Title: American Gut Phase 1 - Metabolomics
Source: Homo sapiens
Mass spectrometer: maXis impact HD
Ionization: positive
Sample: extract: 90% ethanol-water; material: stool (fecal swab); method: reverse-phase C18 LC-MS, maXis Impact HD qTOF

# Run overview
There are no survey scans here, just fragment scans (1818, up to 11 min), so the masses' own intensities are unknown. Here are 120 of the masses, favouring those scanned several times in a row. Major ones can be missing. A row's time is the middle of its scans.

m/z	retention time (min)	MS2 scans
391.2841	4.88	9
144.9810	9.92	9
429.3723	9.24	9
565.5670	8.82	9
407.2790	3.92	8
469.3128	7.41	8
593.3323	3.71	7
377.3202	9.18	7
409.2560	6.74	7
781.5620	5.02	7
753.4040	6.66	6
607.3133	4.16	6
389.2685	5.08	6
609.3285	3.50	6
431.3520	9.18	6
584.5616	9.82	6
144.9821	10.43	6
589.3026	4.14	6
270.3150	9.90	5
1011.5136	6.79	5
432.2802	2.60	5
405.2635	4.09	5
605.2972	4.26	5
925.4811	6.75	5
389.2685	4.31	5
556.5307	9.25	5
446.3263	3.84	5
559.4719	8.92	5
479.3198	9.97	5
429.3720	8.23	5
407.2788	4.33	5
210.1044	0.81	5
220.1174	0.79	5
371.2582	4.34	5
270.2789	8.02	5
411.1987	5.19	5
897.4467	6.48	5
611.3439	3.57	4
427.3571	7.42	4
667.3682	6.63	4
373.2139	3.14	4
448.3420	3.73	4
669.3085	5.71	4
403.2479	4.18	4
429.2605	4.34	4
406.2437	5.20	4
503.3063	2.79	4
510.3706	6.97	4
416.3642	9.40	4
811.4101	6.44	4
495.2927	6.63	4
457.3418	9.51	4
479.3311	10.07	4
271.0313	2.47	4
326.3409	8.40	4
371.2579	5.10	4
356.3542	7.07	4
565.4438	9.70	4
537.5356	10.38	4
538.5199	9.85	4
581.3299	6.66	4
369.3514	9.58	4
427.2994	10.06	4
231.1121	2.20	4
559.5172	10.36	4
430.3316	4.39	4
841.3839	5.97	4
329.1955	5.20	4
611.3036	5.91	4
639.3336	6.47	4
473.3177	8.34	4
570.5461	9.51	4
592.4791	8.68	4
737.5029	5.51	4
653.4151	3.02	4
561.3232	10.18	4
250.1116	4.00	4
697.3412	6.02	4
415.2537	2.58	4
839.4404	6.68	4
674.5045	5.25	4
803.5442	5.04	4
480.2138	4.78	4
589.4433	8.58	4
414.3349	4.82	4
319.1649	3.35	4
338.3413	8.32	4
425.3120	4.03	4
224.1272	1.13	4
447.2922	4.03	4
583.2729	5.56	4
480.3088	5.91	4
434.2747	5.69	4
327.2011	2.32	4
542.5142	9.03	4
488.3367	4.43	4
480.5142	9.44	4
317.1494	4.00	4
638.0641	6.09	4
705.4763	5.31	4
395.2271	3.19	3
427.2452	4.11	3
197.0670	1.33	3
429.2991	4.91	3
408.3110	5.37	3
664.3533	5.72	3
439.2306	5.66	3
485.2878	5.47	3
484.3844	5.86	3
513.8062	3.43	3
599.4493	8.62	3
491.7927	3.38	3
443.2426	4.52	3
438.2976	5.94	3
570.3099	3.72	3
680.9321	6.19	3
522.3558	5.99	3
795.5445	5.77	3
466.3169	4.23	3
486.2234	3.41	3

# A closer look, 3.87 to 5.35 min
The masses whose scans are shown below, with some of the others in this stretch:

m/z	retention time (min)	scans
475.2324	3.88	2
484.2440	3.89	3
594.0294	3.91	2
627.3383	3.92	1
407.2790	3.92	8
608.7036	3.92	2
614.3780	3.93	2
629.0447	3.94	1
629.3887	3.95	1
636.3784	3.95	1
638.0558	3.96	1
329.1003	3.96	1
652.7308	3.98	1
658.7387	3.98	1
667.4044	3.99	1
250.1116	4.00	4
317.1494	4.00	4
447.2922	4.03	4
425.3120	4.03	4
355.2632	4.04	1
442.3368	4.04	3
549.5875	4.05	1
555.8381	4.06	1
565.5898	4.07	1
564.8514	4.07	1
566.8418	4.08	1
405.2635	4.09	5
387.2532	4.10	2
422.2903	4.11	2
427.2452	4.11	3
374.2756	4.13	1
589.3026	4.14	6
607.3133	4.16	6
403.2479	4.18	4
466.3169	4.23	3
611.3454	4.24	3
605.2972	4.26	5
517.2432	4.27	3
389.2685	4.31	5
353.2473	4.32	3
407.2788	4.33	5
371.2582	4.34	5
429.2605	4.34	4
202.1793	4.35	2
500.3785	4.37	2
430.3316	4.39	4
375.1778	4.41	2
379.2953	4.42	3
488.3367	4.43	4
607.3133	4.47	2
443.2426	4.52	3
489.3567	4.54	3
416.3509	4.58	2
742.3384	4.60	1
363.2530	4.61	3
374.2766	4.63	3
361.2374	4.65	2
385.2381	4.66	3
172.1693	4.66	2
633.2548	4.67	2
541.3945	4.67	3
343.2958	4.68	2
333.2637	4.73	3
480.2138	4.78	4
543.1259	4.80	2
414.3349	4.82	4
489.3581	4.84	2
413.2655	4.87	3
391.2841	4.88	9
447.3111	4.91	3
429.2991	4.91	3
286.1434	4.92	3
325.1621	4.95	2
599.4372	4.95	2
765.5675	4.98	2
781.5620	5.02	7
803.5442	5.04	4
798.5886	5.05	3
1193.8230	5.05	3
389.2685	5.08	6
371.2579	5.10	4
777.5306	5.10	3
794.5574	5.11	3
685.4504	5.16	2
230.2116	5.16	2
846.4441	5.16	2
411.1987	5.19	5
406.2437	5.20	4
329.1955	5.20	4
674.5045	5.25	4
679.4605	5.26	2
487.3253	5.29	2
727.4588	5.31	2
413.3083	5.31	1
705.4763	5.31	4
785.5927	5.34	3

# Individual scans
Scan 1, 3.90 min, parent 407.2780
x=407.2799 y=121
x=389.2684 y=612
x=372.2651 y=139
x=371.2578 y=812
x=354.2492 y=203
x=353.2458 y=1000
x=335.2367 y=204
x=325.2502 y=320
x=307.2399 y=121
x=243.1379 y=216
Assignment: Tentatively 3-alpha-7-beta-12-keto, CC(CCC(=O)O)C1CCC2C3C(O)CC4CC(O)CCC4(C)C3CC(=O)C12C (C24H38O5, [M+H]+). Likely class: Steroids and steroid derivatives.
Structure candidates for C24H38O5 [M+H]+, most likely first:
3-alpha-7-beta-12-keto, CC(CCC(=O)O)C1CCC2C3C(O)CC4CC(O)CCC4(C)C3CC(=O)C12C (55%)
3alpha,12beta-Dihydroxy-11-oxo-5beta-cholan-24-oic Acid, CC(CCC(=O)O)C1CCC2C3CCC4CC(O)CCC4(C)C3C(=O)C(O)C12C (5%)
CC(CCC(=O)O)C1CC(=O)C2C3CCC4CC(O)CCC4(C)C3CC(O)C12C (4%)
none of these (36%)
Peak assignments:
m/z 407.2799 C24H39O5+ (precursor)
m/z 389.2684 C24H37O4+ loss of H2O
m/z 372.2651 C24H36O3+•
m/z 371.2578 C24H35O3+ loss of 2 H2O
m/z 353.2458 C24H33O2+ loss of 3 H2O
m/z 335.2367 C24H31O+
m/z 325.2502 C23H33O+
m/z 307.2399 C23H31+

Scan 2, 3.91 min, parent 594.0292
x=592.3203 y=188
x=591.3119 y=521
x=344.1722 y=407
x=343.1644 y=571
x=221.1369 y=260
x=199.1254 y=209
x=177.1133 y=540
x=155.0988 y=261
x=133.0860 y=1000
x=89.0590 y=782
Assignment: Ion formula probably C25H20BrF3N3O4S+. Another ion of the same compound would help confirm this.

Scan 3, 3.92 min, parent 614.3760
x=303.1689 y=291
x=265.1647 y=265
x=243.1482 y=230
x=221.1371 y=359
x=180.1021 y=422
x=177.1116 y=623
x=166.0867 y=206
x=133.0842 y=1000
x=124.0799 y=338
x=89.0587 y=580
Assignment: Small ions: 89.0587 C4H9O2+. Formula: undetermined. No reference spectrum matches.

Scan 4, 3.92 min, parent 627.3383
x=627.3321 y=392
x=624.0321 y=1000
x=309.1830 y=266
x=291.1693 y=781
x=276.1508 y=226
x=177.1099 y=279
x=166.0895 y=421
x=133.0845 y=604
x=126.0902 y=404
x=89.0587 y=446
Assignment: Ion C33H47N4O8+, likely [M+H]+ of C33H46N4O8; structure open. A better scan would help confirm this.
Peak assignments:
m/z 627.3321 C33H47N4O8+ (precursor)
m/z 309.1830 C21H25O2+
m/z 291.1693 C16H23N2O3+
m/z 276.1508 C20H20O+•
m/z 126.0902 C7H12NO+

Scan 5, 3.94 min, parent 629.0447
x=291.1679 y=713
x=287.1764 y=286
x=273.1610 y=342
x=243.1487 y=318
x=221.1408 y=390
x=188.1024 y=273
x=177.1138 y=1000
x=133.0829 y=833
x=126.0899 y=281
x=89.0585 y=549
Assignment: Small ions: 89.0585 C4H9O2+. Formula: undetermined. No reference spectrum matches.

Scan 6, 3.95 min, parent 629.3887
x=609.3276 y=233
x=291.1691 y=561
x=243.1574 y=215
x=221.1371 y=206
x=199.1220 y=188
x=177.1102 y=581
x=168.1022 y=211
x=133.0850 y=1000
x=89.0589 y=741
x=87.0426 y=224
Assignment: Small ions: 89.0589 C4H9O2+. Formula: undetermined. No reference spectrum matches.

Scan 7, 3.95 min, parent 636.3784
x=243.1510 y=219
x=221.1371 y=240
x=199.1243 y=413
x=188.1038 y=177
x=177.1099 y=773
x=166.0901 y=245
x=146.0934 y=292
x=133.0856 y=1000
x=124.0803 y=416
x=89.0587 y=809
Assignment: Ion formula probably C27H58NO15+. This spectrum alone may not be enough to confirm it.
Structure candidates for C27H54O15 [M+NH4]+, most likely first:
O=C(O)CCOCCOCCOCCOCCOCCOCCOCCOCCOCCOCCOCCOCCO (7%)
COC(=O)COCCOCCOCCOCCOCCOCCOCCOCCOCCOCCOCCOCCO (7%)
none of these (86%)
Peak assignments:
m/z 221.1371 C10H21O5+
m/z 133.0856 C6H13O3+
m/z 89.0587 C4H9O2+

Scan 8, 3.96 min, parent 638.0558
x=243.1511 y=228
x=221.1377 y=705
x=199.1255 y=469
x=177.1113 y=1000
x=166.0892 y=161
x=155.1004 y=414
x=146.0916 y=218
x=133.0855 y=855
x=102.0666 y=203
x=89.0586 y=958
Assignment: Small ions: 146.0916 C5H12N3O2+, 133.0855 C6H13O3+, 89.0586 C4H9O2+. Formula: undetermined. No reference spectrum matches.

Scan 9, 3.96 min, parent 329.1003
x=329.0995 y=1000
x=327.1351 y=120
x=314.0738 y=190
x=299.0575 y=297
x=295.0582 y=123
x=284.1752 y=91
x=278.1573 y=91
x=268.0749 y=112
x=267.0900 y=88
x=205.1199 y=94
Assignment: Composition C18H17O6+; not identified further. A better scan would help confirm this.

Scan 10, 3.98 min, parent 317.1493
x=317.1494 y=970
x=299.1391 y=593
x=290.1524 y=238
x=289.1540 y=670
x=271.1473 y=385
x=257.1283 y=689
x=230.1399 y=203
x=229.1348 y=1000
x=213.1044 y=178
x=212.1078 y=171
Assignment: Ion C17H21N2O4+, likely [M+H]+ of C17H20N2O4; structure open.

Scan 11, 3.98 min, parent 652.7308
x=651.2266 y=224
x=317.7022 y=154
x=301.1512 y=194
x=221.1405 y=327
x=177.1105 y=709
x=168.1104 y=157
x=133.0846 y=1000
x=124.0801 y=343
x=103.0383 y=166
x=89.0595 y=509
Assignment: Small ions: 103.0383 C4H7O3+, 89.0595 C4H9O2+. Formula: undetermined. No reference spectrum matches.

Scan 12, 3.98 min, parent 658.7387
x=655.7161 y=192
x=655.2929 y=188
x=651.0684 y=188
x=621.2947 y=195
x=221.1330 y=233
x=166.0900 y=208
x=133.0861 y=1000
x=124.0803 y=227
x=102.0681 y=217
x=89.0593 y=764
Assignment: Small ions: 133.0861 C6H13O3+, 89.0593 C4H9O2+. Formula: undetermined. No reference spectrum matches.

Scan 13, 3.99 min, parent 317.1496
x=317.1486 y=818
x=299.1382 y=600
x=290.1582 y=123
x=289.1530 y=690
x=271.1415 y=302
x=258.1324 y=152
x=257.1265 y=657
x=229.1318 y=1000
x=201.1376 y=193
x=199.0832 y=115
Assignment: Ion C17H21N2O4+, likely [M+H]+ of C17H20N2O4; structure open.
Structure candidates for C17H20N2O4 [M+H]+, most likely first:
CCC1=C(C)C(=O)NC1=Cc1[nH]c(C=O)c(CCC(=O)O)c1C (in silico) (11%)
CCC1=C(C)C(=Cc2[nH]c(C=O)c(CCC(=O)O)c2C)NC1=O (in silico) (5%)
none of these (84%)
Peak assignments:
m/z 317.1486 C17H21N2O4+ (precursor)
m/z 299.1382 C17H19N2O3+ loss of H2O
m/z 289.1530 C16H21N2O3+ loss of CO
m/z 271.1415 C16H19N2O2+ loss of CH2O2
m/z 257.1265 C15H17N2O2+ loss of C2H4O2
m/z 229.1318 C14H17N2O+ loss of C3H4O3
m/z 201.1376 C13H17N2+
m/z 199.0832 C9H13NO4+•

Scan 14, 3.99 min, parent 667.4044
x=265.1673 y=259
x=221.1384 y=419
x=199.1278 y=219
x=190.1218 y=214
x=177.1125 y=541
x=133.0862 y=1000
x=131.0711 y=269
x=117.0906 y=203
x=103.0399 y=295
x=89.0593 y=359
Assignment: Small ions: 117.0906 C6H13O2+, 89.0593 C4H9O2+. Formula: undetermined. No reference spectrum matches.

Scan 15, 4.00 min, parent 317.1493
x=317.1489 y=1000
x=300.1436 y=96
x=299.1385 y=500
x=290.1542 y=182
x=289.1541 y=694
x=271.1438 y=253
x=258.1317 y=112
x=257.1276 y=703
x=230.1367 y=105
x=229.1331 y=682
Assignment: Ion C17H21N2O4+, likely [M+H]+ of C17H20N2O4; structure open. Likely class: Tetrapyrroles and derivatives.
Structure candidates for C17H20N2O4 [M+H]+, most likely first:
CCC1=C(C)C(=O)NC1=Cc1[nH]c(C=O)c(CCC(=O)O)c1C (in silico) (11%)
CCC1=C(C)C(=Cc2[nH]c(C=O)c(CCC(=O)O)c2C)NC1=O (in silico) (5%)
none of these (84%)
Peak assignments:
m/z 317.1489 C17H21N2O4+ (precursor)
m/z 299.1385 C17H19N2O3+ loss of H2O
m/z 289.1541 C16H21N2O3+ loss of CO
m/z 271.1438 C16H19N2O2+ loss of CH2O2
m/z 257.1276 C15H17N2O2+ loss of C2H4O2
m/z 229.1331 C14H17N2O+ loss of C3H4O3

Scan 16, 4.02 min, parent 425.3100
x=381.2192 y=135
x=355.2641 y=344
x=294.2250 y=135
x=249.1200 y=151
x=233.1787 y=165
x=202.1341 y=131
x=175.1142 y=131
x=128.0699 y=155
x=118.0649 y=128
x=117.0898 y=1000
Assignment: Tentatively PPG (7), CC(O)COC(C)COC(C)COC(C)COC(C)COC(C)COC(C)CO (C21H44O8, [M+H]+).

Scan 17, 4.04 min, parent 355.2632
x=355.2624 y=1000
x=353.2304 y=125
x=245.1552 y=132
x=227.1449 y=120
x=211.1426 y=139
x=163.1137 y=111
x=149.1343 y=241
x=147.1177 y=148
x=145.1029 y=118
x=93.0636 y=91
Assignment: Composition C24H35O2+; not identified further. A better scan would help confirm this.

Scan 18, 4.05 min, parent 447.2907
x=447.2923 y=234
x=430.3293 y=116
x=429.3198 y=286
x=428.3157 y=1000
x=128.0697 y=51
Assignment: Elutes with scan 16, and the two masses fit one molecule, C21H44O8, as [M+H]+ there and [M+Na]+ here. That would make the ion C21H44NaO8+.

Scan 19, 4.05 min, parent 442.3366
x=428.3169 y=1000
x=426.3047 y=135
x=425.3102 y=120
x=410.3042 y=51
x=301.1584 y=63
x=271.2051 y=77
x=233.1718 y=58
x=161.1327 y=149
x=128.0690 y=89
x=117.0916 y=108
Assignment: Comes out with scan 16, and together they fit one molecule, C21H44O8, as [M+H]+ there and [M+NH4]+ here. So this ion is probably C21H48NO8+.

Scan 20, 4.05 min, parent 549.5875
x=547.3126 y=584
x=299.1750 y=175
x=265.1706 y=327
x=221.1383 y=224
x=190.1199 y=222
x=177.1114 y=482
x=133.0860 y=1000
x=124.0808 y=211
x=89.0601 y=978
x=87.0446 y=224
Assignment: Small ions: 133.0860 C6H13O3+. Formula: undetermined. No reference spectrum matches.

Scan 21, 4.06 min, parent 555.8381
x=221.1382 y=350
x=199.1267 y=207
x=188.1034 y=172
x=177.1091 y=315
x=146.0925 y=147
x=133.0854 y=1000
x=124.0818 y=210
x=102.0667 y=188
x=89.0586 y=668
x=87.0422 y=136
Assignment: Small ions: 133.0854 C6H13O3+, 89.0586 C4H9O2+. Formula: undetermined. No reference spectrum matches.

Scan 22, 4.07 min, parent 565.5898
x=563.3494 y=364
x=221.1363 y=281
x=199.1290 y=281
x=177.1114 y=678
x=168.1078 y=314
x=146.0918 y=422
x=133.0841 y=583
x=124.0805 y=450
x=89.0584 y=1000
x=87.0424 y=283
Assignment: Small ions: 146.0918 C5H12N3O2+. Formula: undetermined. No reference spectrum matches.

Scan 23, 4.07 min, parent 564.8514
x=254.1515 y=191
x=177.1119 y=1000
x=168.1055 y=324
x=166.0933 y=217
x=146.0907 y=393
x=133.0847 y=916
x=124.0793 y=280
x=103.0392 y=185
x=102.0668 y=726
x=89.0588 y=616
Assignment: Small ions: 103.0392 C4H7O3+, 89.0588 C4H9O2+. Formula: undetermined. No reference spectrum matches.

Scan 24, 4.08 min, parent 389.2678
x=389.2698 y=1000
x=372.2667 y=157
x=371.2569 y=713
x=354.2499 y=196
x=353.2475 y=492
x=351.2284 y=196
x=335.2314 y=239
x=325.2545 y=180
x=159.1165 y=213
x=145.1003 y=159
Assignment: Neutral losses: H2O to 371.2569. Small ions: 159.1165 C12H15+, 145.1003 C11H13+. Formula: undetermined. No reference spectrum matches.

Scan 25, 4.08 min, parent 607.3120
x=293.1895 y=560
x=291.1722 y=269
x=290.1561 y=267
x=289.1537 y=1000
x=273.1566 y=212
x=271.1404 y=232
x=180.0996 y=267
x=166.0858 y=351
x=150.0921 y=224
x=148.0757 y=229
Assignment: Ion formula probably C33H43N4O7+. Likely class: Tetrapyrroles and derivatives.
Peak assignments:
m/z 293.1895 C21H25O+
m/z 291.1722 C21H23O+
m/z 289.1537 C16H21N2O3+
m/z 271.1404 C13H21NO5+•
m/z 180.0996 C8H12N4O+•
m/z 166.0858 C9H12NO2+
m/z 148.0757 C9H10NO+

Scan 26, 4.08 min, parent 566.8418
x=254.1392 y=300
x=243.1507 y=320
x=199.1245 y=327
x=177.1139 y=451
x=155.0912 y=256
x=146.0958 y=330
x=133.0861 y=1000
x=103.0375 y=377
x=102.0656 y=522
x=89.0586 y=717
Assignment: Small ions: 155.0912 C6H11N4O+, 146.0958 C10H12N+, 133.0861 C6H13O3+, 102.0656 C3H8N3O+, 89.0586 C4H9O2+. Formula: undetermined. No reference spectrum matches.

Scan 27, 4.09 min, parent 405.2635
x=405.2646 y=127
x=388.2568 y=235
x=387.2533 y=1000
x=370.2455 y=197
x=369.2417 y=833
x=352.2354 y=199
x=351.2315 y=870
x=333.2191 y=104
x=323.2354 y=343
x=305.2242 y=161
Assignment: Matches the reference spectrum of 3a-7,12-diketo-cholanic-acid. Formula C24H36O5, ion [M+H]+, structure CC(CCC(=O)O)C1CCC2C3C(=O)CC4CC(O)CCC4(C)C3CC(=O)C12C.
Peak assignments:
m/z 405.2646 C24H37O5+ (precursor)
m/z 369.2417 C24H33O3+ loss of 2 H2O
m/z 351.2315 C24H31O2+ loss of 3 H2O
m/z 333.2191 C24H29O+
m/z 323.2354 C23H31O+
m/z 305.2242 C23H29+

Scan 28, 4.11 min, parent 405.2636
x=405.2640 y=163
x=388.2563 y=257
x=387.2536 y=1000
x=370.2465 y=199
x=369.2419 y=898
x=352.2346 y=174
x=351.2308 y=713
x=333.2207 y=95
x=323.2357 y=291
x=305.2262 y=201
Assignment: Neutral formula C24H36O5 ([M+H]+); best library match 3a-7,12-diketo-cholanic-acid, SMILES C1(C(C)CCC(=O)O)CCC2C3C(=O)CC4CC(O)CCC4(C)C3CC(=O)C12C. (Lipids and lipid-like molecules > Steroids and steroid derivatives).
Peak assignments:
m/z 405.2640 C24H37O5+ (precursor)
m/z 369.2419 C24H33O3+ loss of 2 H2O
m/z 351.2308 C24H31O2+ loss of 3 H2O
m/z 333.2207 C24H29O+
m/z 323.2357 C23H31O+
m/z 305.2262 C23H29+

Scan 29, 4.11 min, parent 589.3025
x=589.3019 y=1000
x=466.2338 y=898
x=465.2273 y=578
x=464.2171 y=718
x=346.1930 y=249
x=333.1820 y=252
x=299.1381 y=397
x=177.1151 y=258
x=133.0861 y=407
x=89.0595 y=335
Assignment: Ion C33H41N4O6+, likely [M+H]+ of C33H40N4O6; structure open. Likely class: Tetrapyrroles and derivatives.
Peak assignments:
m/z 589.3019 C33H41N4O6+ (precursor)
m/z 464.2171 C26H30N3O5+
m/z 299.1381 C17H19N2O3+

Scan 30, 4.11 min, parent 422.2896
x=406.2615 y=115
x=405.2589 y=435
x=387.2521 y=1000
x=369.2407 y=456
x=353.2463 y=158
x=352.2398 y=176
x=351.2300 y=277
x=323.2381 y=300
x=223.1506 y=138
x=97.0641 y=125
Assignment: Comes out with scan 27, and the two masses fit one molecule, C24H36O5, as [M+H]+ there and [M+NH4]+ here. That would make the ion C24H40NO5+.
Structure candidates for C24H36O5 [M+NH4]+, most likely first:
3alpha-Hydroxy-1,7-dioxo-5beta-cholan-24-oic Acid, CC(CCC(=O)O)C1CCC2C3C(=O)CC4CC(O)CC(=O)C4(C)C3CCC12C (14%)
3a-7,12-diketo-cholanic-acid, CC(CCC(=O)O)C1CCC2C3C(=O)CC4CC(O)CCC4(C)C3CC(=O)C12C (11%)
2beta,3beta-Dihydroxy-6-oxo-5alpha-chol-7-en-24-oic acid, CC(CCC(=O)O)C1CCC2C3=CC(=O)C4CC(O)C(O)CC4(C)C3CCC21C (4%)
none of these (71%)
Peak assignments:
m/z 387.2521 C24H35O4+ loss of H2O + NH3
m/z 369.2407 C24H33O3+ loss of 2 H2O + NH3
m/z 352.2398 C24H32O2+•
m/z 351.2300 C24H31O2+
m/z 97.0641 C6H9O+

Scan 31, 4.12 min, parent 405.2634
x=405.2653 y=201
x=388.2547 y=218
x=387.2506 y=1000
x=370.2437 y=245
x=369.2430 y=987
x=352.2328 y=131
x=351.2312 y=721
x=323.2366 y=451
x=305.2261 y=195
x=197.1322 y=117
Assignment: Ion C24H37O5+, likely [M+H]+ of C24H36O5; structure open. Likely class: Steroids and steroid derivatives.
Structure candidates for C24H36O5 [M+H]+, most likely first:
7beta-hydroxy-3,12-dioxo-5beta-cholan-24-oate, CC(CCC(=O)O)C1CCC2C3C(O)CC4CC(=O)CCC4(C)C3CC(=O)C12C (19%)
3alpha-Hydroxy-1,7-dioxo-5beta-cholan-24-oic Acid, CC(CCC(=O)O)C1CCC2C3C(=O)CC4CC(O)CC(=O)C4(C)C3CCC12C (5%)
6,7-diketolithocholic acid, CC(CCC(=O)O)C1CCC2C3C(=O)C(=O)C4CC(O)CCC4(C)C3CCC12C (5%)
2beta,3beta-Dihydroxy-6-oxo-5alpha-chol-7-en-24-oic acid, CC(CCC(=O)O)C1CCC2C3=CC(=O)C4CC(O)C(O)CC4(C)C3CCC21C (3%)
none of these (68%)
Peak assignments:
m/z 405.2653 C24H37O5+ (precursor)
m/z 387.2506 C24H35O4+ loss of H2O
m/z 351.2312 C24H31O2+ loss of 3 H2O
m/z 323.2366 C23H31O+
m/z 305.2261 C23H29+
m/z 197.1322 C15H17+

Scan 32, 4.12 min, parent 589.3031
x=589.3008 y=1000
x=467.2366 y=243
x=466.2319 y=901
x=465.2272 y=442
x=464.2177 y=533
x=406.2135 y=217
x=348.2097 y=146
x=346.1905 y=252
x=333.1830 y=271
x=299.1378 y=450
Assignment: Ion C33H41N4O6+, likely [M+H]+ of C33H40N4O6; structure open. Likely class: Tetrapyrroles and derivatives.
Structure candidates for C33H40N4O6 [M+H]+, most likely first:
CC=C1C(=CC2=NC(=Cc3[nH]c(CC4NC(=O)C(CC)=C4C)c(C)c3CCC(=O)O)C(CCC(=O)O)=C2C)NC(=O)C1C (in silico) (12%)
none of these (88%)
Peak assignments:
m/z 589.3008 C33H41N4O6+ (precursor)
m/z 466.2319 C26H32N3O5+
m/z 406.2135 C29H28NO+
m/z 348.2097 C15H30N3O6+
m/z 346.1905 C22H24N3O+
m/z 333.1830 C23H25O2+
m/z 299.1378 C17H19N2O3+

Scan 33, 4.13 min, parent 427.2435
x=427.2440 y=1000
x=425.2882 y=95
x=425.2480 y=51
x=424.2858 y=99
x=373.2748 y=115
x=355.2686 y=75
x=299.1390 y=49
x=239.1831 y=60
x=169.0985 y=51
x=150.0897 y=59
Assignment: Comes out with scan 27, and together they fit one molecule, C24H36O5, as [M+H]+ there and [M+Na]+ here. So this ion is probably C24H36NaO5+.

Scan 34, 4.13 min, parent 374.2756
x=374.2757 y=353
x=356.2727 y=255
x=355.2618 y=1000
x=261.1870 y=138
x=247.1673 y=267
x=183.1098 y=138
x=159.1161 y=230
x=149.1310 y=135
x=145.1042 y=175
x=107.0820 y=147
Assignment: Small ions: 159.1161 C12H15+, 149.1310 C11H17+. Formula: undetermined. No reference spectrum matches.

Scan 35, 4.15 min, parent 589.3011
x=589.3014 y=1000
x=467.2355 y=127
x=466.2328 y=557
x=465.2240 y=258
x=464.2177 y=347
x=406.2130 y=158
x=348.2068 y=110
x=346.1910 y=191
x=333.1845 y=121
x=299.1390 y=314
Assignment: Ion C33H41N4O6+, likely [M+H]+ of C33H40N4O6; structure open. Likely class: Tetrapyrroles and derivatives.
Structure candidates for C33H40N4O6 [M+H]+, most likely first:
CC=C1C(=CC2=NC(=Cc3[nH]c(CC4NC(=O)C(CC)=C4C)c(C)c3CCC(=O)O)C(CCC(=O)O)=C2C)NC(=O)C1C (in silico) (13%)
none of these (87%)
Peak assignments:
m/z 589.3014 C33H41N4O6+ (precursor)
m/z 465.2240 C28H33O6+
m/z 333.1845 C23H25O2+
m/z 299.1390 C17H19N2O3+

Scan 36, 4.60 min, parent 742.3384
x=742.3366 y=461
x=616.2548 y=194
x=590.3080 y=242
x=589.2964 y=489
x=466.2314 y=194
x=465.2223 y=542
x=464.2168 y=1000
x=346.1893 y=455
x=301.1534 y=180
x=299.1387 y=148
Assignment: Formula candidates: C34H52N3O15+, score 0.08. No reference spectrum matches.

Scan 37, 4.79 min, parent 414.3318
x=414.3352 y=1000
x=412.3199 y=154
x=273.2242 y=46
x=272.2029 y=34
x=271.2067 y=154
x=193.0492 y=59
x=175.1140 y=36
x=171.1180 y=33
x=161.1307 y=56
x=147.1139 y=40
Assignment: Formula: undetermined. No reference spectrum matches.

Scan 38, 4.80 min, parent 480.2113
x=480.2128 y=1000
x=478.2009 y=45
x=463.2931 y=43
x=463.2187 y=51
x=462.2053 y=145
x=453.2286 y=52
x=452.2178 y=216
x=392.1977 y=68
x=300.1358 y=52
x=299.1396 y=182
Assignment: Ion formula probably C26H30N3O6+. A better scan would help confirm this.
Peak assignments:
m/z 480.2128 C26H30N3O6+ (precursor)
m/z 452.2178 C25H30N3O5+ loss of CO
m/z 392.1977 C25H28O4+•
m/z 300.1358 C21H18NO+
m/z 299.1396 C20H17N3+•

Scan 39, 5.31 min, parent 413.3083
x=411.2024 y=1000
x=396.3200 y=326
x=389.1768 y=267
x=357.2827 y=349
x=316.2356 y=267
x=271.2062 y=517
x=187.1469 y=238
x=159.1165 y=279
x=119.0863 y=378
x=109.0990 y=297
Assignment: Small ions: 159.1165 C12H15+. Formula: undetermined. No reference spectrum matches.

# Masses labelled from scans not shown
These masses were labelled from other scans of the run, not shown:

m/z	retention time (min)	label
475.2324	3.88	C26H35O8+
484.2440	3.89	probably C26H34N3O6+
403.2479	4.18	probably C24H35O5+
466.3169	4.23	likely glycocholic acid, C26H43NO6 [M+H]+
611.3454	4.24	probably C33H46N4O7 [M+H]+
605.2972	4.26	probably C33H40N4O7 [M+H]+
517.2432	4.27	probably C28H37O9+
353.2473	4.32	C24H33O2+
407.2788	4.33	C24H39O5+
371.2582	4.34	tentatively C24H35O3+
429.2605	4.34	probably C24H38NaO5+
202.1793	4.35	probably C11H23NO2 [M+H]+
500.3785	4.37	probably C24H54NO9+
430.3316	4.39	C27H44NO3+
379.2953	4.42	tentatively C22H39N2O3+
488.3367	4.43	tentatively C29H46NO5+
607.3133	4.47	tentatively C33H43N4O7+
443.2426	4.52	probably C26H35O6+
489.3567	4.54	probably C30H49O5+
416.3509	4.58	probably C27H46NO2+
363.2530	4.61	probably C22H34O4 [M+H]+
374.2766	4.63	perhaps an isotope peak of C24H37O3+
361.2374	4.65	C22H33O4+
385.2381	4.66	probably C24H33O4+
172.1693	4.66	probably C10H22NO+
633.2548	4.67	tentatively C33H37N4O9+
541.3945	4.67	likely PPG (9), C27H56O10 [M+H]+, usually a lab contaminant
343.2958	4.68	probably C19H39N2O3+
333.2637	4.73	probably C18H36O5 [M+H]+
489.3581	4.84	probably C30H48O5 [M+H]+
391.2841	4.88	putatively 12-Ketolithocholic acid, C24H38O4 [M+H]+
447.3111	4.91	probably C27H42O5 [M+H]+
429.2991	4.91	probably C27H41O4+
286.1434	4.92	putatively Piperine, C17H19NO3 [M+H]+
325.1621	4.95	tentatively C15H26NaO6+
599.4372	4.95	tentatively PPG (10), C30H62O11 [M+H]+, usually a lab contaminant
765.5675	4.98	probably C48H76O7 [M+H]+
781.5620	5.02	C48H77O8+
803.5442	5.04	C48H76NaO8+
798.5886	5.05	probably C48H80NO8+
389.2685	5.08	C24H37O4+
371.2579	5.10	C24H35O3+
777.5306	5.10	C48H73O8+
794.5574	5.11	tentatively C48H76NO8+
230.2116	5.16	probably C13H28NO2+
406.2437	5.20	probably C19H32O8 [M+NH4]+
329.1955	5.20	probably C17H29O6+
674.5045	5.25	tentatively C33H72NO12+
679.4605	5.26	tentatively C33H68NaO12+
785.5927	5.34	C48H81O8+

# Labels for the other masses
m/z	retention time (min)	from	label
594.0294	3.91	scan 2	tentatively C25H20BrF3N3O4S+
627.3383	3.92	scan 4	probably C33H46N4O8 [M+H]+
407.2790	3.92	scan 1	tentatively 3-alpha-7-beta-12-keto, C24H38O5 [M+H]+
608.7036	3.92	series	probably an ethoxylated polymer, in a series with steps of C2H4O
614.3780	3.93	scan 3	unknown
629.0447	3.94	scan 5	unknown
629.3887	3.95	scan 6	unknown
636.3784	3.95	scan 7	tentatively C27H58NO15+
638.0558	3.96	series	probably an ethoxylated polymer, in a series with steps of C2H4O
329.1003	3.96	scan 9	probably C18H17O6+
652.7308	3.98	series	probably an ethoxylated polymer, in a series with steps of C2H4O
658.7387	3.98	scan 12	unknown
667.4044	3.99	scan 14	unknown
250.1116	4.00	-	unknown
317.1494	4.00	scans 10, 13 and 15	probably C17H20N2O4 [M+H]+
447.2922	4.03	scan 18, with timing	probably [M+Na]+ of the molecule that gives 425.3120 (tentatively PPG (7)), usually a lab contaminant
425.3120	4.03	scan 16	tentatively PPG (7), C21H44O8 [M+H]+, usually a lab contaminant
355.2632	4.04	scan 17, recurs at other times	probably C24H35O2+ (perhaps background, or a peak's tail)
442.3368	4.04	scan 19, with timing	probably [M+NH4]+ of the molecule that gives 425.3120 (tentatively PPG (7)), usually a lab contaminant
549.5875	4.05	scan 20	unknown
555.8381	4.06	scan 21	unknown
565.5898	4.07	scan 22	unknown
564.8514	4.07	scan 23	unknown
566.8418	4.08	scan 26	unknown
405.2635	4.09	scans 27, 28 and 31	putatively 3a-7,12-diketo-cholanic-acid, C24H36O5 [M+H]+
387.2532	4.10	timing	probably [M+H-H2O]+ of the molecule that gives 405.2635 (putatively 3a-7,12-diketo-cholanic-acid)
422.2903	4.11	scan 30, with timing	probably [M+NH4]+ of the molecule that gives 405.2635 (putatively 3a-7,12-diketo-cholanic-acid)
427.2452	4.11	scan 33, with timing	probably [M+Na]+ of the molecule that gives 405.2635 (putatively 3a-7,12-diketo-cholanic-acid)
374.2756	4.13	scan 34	unknown
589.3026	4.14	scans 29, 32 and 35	probably C33H40N4O6 [M+H]+
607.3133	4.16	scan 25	tentatively C33H43N4O7+
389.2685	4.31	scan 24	unknown
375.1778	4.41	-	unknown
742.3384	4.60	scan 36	unknown
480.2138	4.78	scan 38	tentatively C26H30N3O6+
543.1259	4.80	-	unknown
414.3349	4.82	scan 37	unknown
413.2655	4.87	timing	probably [M+Na]+ of the molecule that gives 391.2841 (putatively 12-Ketolithocholic acid)
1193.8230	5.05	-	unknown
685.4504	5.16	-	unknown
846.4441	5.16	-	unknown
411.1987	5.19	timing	probably [M+Na]+ of the molecule that gives 406.2437 (C19H32O8)
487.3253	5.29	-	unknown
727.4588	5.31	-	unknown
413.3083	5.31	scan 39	unknown
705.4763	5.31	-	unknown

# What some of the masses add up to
- At 4.03 min, 3 masses probably come from one molecule, tentatively PPG (7) (C21H44O8), usually a lab contaminant: 425.3120 [M+H]+, 447.2922 [M+Na]+ and 442.3368 [M+NH4]+.
- At 4.09 min, 4 masses probably come from one molecule, putatively 3a-7,12-diketo-cholanic-acid (C24H36O5): 405.2635 [M+H]+, 427.2452 [M+Na]+, 422.2903 [M+NH4]+ and 387.2532 [M+H-H2O]+.
- At 4.88 min, 2 masses probably come from one molecule, putatively 12-Ketolithocholic acid (C24H38O4): 391.2841 [M+H]+ and 413.2655 [M+Na]+.
- At 5.20 min, 2 masses probably come from one molecule, C19H32O8: 406.2437 [M+NH4]+ and 411.1987 [M+Na]+.